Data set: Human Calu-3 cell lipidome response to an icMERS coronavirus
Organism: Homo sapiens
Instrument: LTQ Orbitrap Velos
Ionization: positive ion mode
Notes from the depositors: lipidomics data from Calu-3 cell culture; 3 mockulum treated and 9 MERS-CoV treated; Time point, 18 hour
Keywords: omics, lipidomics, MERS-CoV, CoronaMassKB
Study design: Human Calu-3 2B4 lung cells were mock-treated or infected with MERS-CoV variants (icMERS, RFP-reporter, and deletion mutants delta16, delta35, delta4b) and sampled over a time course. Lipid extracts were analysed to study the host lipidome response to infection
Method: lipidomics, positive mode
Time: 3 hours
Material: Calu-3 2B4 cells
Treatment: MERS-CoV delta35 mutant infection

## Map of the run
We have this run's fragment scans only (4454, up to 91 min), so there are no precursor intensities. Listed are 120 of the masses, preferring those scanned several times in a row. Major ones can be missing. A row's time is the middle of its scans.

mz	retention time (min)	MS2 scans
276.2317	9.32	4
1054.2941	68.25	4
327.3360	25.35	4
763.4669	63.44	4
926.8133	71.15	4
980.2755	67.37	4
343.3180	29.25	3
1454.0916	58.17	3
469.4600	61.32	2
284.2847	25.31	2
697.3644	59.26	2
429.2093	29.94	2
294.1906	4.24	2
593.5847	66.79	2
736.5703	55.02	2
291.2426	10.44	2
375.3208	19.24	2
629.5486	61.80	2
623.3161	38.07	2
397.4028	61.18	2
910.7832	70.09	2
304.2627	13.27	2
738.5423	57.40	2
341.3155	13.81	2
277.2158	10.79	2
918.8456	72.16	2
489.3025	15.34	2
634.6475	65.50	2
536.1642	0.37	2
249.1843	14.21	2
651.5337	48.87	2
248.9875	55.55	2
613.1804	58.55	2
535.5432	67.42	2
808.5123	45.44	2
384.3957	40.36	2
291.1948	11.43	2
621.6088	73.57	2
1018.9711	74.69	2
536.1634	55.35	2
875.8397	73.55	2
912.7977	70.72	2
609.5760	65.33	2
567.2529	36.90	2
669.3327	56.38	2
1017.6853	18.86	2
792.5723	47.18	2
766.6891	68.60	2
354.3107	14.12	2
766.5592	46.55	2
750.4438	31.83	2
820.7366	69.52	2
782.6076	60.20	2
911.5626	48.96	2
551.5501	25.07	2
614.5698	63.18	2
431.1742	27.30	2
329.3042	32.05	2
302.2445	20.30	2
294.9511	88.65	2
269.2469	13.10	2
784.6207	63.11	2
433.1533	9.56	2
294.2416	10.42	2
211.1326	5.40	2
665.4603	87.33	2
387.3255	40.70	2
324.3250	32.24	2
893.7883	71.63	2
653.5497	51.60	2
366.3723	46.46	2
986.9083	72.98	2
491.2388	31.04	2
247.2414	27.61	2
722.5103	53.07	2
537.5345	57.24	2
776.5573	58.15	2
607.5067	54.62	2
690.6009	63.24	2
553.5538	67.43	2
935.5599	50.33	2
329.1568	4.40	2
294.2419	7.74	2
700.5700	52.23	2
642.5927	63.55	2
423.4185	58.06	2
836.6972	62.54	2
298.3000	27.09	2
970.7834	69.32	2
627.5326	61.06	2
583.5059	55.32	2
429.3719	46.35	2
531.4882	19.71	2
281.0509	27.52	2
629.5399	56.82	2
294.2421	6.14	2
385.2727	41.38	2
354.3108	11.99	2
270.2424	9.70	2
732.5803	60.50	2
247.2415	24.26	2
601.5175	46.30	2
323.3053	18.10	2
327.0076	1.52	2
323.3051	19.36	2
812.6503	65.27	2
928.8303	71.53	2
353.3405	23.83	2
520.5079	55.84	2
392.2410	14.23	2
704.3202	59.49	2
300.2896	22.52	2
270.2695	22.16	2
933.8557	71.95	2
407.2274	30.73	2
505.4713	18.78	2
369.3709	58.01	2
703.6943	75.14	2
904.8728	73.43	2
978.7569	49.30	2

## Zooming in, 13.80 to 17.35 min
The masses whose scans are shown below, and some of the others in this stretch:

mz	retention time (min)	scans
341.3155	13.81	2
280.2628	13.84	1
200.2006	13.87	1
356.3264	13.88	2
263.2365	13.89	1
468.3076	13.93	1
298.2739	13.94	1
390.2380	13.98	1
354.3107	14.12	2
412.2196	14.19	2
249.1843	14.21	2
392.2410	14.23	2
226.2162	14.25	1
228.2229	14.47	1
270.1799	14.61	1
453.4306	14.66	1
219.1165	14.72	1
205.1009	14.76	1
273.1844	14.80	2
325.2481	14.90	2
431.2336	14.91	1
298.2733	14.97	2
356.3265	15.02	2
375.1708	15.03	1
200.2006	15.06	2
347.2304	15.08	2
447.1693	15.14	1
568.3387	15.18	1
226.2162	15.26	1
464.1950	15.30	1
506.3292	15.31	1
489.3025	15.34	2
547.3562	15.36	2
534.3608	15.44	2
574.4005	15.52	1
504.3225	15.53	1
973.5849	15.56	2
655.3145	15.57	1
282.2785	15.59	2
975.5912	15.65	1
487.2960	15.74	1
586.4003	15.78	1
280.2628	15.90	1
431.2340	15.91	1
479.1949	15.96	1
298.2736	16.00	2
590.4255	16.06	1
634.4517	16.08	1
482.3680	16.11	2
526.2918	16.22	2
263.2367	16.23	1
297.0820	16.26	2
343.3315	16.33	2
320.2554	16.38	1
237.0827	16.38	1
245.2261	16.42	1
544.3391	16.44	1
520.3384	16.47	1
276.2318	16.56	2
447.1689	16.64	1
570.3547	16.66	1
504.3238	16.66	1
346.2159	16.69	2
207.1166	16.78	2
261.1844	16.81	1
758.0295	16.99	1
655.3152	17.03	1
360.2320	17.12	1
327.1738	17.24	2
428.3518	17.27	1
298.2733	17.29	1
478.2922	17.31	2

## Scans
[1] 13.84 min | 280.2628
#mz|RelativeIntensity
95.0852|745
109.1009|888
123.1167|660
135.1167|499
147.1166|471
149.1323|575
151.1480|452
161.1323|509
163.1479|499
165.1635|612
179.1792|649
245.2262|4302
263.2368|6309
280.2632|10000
Fragment formulas: 263.2368 C18H31O+, 245.2262 C18H29+, 109.1009 C8H13+. The ion is C18H34NO+. Class: Fatty Acyls.

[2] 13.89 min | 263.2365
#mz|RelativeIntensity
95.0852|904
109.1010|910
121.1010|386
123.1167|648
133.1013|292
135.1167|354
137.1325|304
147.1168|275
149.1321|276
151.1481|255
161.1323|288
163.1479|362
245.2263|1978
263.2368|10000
Peaks explained: 245.2263 C18H29+, 109.1010 C8H13+, 95.0852 C7H11+. The ion is C18H31O+. Class: Fatty Acyls.

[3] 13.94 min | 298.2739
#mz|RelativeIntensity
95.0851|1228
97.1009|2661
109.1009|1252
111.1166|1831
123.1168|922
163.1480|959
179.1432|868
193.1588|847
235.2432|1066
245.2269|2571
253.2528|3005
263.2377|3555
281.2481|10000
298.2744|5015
Fragments: 281.2481 C18H33O2+, 253.2528 C17H33O+, 245.2269 C18H29+, 97.1009 C7H13+. The ion is C18H36NO2+.

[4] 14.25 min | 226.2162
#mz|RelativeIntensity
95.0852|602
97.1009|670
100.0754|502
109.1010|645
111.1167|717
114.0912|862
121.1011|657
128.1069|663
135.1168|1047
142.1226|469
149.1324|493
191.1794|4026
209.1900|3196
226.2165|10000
Assigned ions: 209.1900 C14H25O+, 191.1794 C14H23+. The ion is C14H28NO+. Class: Fatty Acyls.

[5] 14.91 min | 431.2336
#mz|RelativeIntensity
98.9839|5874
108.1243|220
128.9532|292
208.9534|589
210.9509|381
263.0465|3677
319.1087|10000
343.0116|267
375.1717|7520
Neutral losses: C4H8 to 375.1717. Formula candidates: C25H36O4P+ 0.41. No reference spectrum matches.

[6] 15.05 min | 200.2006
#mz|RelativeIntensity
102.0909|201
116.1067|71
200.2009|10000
C12H26NO+; most likely C12H25NO as [M+H]+. No structure assigned.
Possible structures for C12H25NO [M+H]+ (probability): Dodecanamide, CCCCCCCCCCCC(N)=O: 0.22 | N,N-Dimethyldecanamide, CCCCCCCCCC(=O)N(C)C: 0.08 | none of these: 0.70

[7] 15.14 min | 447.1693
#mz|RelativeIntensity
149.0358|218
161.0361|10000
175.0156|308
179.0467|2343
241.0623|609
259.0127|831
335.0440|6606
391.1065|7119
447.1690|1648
Neutral losses: C4H8 to 391.1065. Formula candidates: C20H33O7P2+ 0.15. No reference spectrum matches.

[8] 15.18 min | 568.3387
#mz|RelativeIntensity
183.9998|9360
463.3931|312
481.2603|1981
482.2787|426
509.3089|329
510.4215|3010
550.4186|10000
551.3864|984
Tentative composition C30H51NO7P+. A better scan would help confirm this. Some main peaks are unassigned, so the spectrum may be mixed.

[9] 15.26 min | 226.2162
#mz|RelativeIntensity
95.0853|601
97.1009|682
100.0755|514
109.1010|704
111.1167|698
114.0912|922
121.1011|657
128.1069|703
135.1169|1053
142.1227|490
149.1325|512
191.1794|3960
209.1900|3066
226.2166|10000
Assigned ions: 209.1900 C14H25O+, 191.1794 C14H23+, 114.0912 C6H12NO+, 109.1010 C8H13+. The ion is C14H28NO+. Class: Fatty Acyls.

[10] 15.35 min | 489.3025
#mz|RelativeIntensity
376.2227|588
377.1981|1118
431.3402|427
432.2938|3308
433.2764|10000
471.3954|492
Tentative composition C29H44O4P+. The selected precursor is its M+2 isotope peak.

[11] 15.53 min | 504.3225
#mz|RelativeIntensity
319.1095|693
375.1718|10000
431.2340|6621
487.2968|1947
Neutral losses: NH3 to 487.2968. Tentative composition C29H47NO4P+.
Possible structures for C29H43O4P [M+NH4]+ (probability): CC(C)(C)c1cc2c(c(C(C)(C)C)c1)OP(=O)(O)Oc1c(cc(C(C)(C)C)cc1C(C)(C)C)C2: 0.47 | none of these: 0.53

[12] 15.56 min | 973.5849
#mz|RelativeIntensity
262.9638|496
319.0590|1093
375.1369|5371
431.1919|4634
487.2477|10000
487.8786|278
Tentative composition C58H87O8P2+. A better scan would help confirm this.

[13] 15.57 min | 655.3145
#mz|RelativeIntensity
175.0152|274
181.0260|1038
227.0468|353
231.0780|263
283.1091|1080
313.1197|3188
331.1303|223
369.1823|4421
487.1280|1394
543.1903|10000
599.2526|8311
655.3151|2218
Neutral losses: C4H8 to 599.2526. Formula candidates: C33H53O9P2+ 0.33. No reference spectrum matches.

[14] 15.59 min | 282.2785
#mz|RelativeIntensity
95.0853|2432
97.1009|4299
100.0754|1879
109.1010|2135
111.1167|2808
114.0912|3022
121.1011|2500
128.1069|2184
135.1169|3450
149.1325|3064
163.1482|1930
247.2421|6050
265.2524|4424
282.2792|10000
Losses: H3N (ammonia) to 265.2524. Lipid FA 18:1 amide (C18H35NO, [M+H]+), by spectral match. Compound class: fatty acid amide.

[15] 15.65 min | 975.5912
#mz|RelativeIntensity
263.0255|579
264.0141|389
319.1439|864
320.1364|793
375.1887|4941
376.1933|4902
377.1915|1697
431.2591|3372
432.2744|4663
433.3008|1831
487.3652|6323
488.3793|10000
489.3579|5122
Tentative composition C58H87O8P2+. The selected precursor is its M+2 isotope peak.

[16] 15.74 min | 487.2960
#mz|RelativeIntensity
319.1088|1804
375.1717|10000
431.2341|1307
Neutral losses: C4H8 to 431.2341. Peaks explained: 431.2341 C25H36O4P+, 375.1717 C21H28O4P+, 319.1088 C17H20O4P+. [M+H]+ of C29H43O4P; best candidate, uncertain: CC(C)(C)c1cc2c(c(C(C)(C)C)c1)OP(=O)(O)Oc1c(cc(C(C)(C)C)cc1C(C)(C)C)C2. Class: Organic phosphoric acids and derivatives.
Possible structures for C29H43O4P [M+H]+ (probability): CC(C)(C)c1cc2c(c(C(C)(C)C)c1)OP(=O)(O)Oc1c(cc(C(C)(C)C)cc1C(C)(C)C)C2: 0.54 | CC(C)(C)c1ccc2c(C(C)(C)C)c1Cc1c(C(C)(C)C)ccc(c1C(C)(C)C)OP(=O)(O)O2: 0.04 | COP1(=O)Oc2c(cc(C(C)(C)C)cc2C(C)(C)C)-c2cc(C(C)(C)C)cc(C(C)(C)C)c2O1: 0.04 | CC(C)(C)c1cc2c(c(C(C)(C)C)c1)Cc1c(cc(C(C)(C)C)cc1C(C)(C)C)OP(=O)(O)O2: 0.04 | none of these: 0.34

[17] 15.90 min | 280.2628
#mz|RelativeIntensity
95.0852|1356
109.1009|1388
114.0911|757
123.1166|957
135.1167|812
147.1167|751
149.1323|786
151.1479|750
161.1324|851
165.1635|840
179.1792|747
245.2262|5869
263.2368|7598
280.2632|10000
The ion is C18H34NO+. Class: Fatty Acyls.

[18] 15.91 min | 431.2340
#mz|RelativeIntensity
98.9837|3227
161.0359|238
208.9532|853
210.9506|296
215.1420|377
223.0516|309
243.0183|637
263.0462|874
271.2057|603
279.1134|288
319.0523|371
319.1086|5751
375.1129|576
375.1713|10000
Neutral losses: C4H8 to 375.1713. Formula candidates: C25H36O4P+ 0.19. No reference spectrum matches.

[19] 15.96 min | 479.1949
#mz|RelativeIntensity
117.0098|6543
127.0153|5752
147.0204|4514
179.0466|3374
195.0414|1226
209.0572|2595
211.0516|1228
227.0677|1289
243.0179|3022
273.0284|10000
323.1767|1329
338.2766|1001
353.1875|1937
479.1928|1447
Peaks explained: 273.0284 C7H15O7P2+, 179.0466 C6H12O4P+, 147.0204 C5H8O3P+, 127.0153 C2H8O4P+. C21H37O8P2+; most likely C21H36O8P2 as [M+H]+. No structure assigned.
Possible structures for C21H36O8P2 [M+H]+ (probability): COP(=O)(OC)OCC1(CO)COP(Oc2ccc(C(C)(C)C)cc2C(C)(C)C)OC1 (in silico): 0.13 | none of these: 0.87

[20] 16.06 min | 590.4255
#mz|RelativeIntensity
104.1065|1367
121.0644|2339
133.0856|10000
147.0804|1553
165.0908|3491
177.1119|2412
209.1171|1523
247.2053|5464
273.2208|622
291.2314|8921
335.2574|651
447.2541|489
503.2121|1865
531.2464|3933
Peaks explained: 291.2314 C19H31O2+, 247.2053 C17H27O+, 165.0908 C10H13O2+, 121.0644 C8H9O+. Tentatively CCCCCCCCCc1ccc(OCCOCCOCCOCCOCCOCCOCCOCCO)cc1 or a related isomer (C31H56O9, [M+NH4]+). Class: Phenol ethers.
Possible structures for C31H56O9 [M+NH4]+ (probability): CCCCCCCCCc1ccc(OCCOCCOCCOCCOCCOCCOCCOCCO)cc1: 0.40 | CCCCCCC(C)(C)c1ccc(OCCOCCOCCOCCOCCOCCOCCOCCO)cc1: 0.08 | CCCCC(CCCC)c1ccc(OCCOCCOCCOCCOCCOCCOCCOCCO)cc1: 0.04 | CCC(C)CCC(CC)c1ccc(OCCOCCOCCOCCOCCOCCOCCOCCO)cc1: 0.04 | none of these: 0.44

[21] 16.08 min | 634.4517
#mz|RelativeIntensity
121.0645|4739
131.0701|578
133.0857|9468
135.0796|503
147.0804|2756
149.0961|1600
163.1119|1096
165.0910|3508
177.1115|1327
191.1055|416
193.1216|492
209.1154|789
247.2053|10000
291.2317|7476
Fragments: 291.2317 C19H31O2+, 247.2053 C17H27O+, 133.0857 C6H13O3+, 121.0645 C8H9O+. [M+NH4]+ of C33H60O10; best candidate, uncertain: Nonoxynol-9, CCCCCCCCCc1ccc(OCCOCCOCCOCCOCCOCCOCCOCCOCCO)cc1. Class: Phenol ethers.
Possible structures for C33H60O10 [M+NH4]+ (probability): Nonoxynol-9, CCCCCCCCCc1ccc(OCCOCCOCCOCCOCCOCCOCCOCCOCCO)cc1: 0.51 | CCC(C)CCC(CC)c1ccc(OCCOCCOCCOCCOCCOCCOCCOCCOCCO)cc1: 0.07 | CCC(C)CC(C)(CC)c1ccc(OCCOCCOCCOCCOCCOCCOCCOCCOCCO)cc1: 0.06 | CCCCCCC(C)(C)c1ccc(OCCOCCOCCOCCOCCOCCOCCOCCOCCO)cc1: 0.05 | none of these: 0.31

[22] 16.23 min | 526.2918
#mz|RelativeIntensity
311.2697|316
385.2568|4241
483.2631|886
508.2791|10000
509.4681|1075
Tentative composition C27H45NO7P+. A better scan would help confirm this.

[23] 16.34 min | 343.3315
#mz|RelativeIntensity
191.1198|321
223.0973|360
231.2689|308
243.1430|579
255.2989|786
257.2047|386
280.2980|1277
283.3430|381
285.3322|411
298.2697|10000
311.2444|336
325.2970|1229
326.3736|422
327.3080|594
Tentative composition C20H43N2O2+. A better scan would help confirm this. Some main peaks are unassigned, so the spectrum may be mixed.

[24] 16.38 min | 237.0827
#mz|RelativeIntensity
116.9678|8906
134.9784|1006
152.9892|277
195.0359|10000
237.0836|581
Likely inorganic or metal-containing ion.

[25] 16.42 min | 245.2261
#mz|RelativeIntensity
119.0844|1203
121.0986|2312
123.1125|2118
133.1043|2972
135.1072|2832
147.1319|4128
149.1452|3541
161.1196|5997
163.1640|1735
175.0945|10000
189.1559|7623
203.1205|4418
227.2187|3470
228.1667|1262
The ion is C18H29+. A better scan would help confirm this. Some main peaks are unassigned, so the spectrum may be mixed.

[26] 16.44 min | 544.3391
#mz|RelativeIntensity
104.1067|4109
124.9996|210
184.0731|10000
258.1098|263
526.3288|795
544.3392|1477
Fragments: 526.3288 C28H49NO6P+, 184.0731 C5H15NO4P+, 104.1067 C5H14NO+. Level 3: LPC 20:4 | C28H50NO7P | [M+H]+.

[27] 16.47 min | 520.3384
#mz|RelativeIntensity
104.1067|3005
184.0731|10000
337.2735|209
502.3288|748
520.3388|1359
Fragments: 502.3288 C26H49NO6P+, 184.0731 C5H15NO4P+, 104.1067 C5H14NO+. Lipid: LPC 18:2 (C26H50NO7P, [M+H]+).

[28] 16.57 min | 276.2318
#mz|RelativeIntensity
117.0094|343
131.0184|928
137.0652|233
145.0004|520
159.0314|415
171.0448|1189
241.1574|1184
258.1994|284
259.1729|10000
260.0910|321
The ion is C18H30NO+. A better scan would help confirm this. Some main peaks are unassigned, so the spectrum may be mixed.

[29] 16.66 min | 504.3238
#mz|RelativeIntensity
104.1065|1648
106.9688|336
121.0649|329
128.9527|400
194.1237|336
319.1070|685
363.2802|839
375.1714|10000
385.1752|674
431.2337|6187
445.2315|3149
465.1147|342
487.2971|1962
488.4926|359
Neutral losses: NH3 to 487.2971. Fragments: 487.2971 C29H44O4P+, 431.2337 C25H36O4P+, 375.1714 C21H28O4P+. Tentative composition C29H47NO4P+.
Possible structures for C29H43O4P [M+NH4]+ (probability): CC(C)(C)c1cc2c(c(C(C)(C)C)c1)OP(=O)(O)Oc1c(cc(C(C)(C)C)cc1C(C)(C)C)C2: 0.47 | none of these: 0.53

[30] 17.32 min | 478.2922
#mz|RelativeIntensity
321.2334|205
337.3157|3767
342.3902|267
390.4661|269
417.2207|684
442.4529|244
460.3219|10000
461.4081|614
The ion is C23H45NO7P+. A better scan would help confirm this. Some main peaks are unassigned, so the spectrum may be mixed.

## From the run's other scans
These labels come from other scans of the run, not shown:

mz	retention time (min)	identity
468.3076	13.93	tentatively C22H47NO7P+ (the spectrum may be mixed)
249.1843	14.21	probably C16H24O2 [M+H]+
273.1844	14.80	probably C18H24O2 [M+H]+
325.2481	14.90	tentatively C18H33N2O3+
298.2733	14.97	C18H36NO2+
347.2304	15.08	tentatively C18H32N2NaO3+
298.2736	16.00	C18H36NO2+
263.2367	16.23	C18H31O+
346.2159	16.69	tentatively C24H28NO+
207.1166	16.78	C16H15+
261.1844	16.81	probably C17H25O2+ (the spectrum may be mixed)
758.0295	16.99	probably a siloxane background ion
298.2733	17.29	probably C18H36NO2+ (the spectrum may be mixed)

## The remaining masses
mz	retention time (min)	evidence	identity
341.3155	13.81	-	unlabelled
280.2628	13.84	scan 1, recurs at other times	C18H34NO+ (perhaps background, or a peak's tail)
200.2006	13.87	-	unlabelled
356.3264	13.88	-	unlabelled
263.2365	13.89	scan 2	C18H31O+
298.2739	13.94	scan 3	C18H36NO2+
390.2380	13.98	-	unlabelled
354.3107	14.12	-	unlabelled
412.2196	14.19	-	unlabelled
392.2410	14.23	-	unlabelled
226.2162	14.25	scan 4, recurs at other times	C14H28NO+ (perhaps background, or a peak's tail)
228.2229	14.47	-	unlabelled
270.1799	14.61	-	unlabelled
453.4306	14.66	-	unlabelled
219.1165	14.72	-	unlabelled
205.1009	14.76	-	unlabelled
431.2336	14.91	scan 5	unlabelled
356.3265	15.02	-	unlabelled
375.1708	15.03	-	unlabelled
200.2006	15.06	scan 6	probably C12H25NO [M+H]+
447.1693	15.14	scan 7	unlabelled
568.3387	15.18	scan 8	tentatively C30H51NO7P+ (the spectrum may be mixed)
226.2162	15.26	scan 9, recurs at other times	C14H28NO+ (perhaps background, or a peak's tail)
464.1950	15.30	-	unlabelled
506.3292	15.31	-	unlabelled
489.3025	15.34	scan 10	perhaps an isotope peak of C29H44O4P+
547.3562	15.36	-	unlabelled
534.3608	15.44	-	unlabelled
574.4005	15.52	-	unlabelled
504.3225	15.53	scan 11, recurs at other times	tentatively C29H47NO4P+ (perhaps background, or a peak's tail)
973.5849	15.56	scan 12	tentatively C58H87O8P2+
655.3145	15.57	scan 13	unlabelled
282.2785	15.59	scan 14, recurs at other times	putatively FA 18:1 amide, C18H35NO [M+H]+, usually a lab contaminant (perhaps background, or a peak's tail)
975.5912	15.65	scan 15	perhaps an isotope peak of C58H87O8P2+
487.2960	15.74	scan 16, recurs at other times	tentatively CC(C)(C)c1cc2c(c(C(C)(C)C)c1)OP(=O)(O)Oc1c(cc(C(C)(C)C)cc1C(C)(C)C)C2, C29H43O4P [M+H]+, usually a lab contaminant (perhaps background, or a peak's tail)
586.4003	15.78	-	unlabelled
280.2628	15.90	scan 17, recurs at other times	C18H34NO+ (perhaps background, or a peak's tail)
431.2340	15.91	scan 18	unlabelled
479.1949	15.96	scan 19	probably C21H36O8P2 [M+H]+
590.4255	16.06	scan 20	tentatively CCCCCCCCCc1ccc(OCCOCCOCCOCCOCCOCCOCCOCCO)cc1 or an isomer, C31H56O9 [M+NH4]+, usually a lab contaminant
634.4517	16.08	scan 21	tentatively Nonoxynol-9, C33H60O10 [M+NH4]+, usually a lab contaminant
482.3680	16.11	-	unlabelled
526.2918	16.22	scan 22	tentatively C27H45NO7P+
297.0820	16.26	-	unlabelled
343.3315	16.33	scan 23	tentatively C20H43N2O2+ (the spectrum may be mixed)
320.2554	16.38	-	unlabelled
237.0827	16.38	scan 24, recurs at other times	probably an inorganic or metal-containing ion (perhaps background, or a peak's tail)
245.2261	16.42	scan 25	probably C18H29+ (the spectrum may be mixed)
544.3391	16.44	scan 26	LPC 20:4, C28H50NO7P [M+H]+
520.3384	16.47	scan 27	LPC 18:2, C26H50NO7P [M+H]+
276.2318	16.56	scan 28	probably C18H30NO+ (the spectrum may be mixed)
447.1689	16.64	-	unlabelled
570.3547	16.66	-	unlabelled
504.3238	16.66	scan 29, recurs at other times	tentatively C29H47NO4P+ (perhaps background, or a peak's tail)
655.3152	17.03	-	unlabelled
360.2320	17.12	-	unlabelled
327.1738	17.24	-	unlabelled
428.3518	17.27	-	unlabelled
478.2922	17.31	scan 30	probably C23H45NO7P+ (the spectrum may be mixed)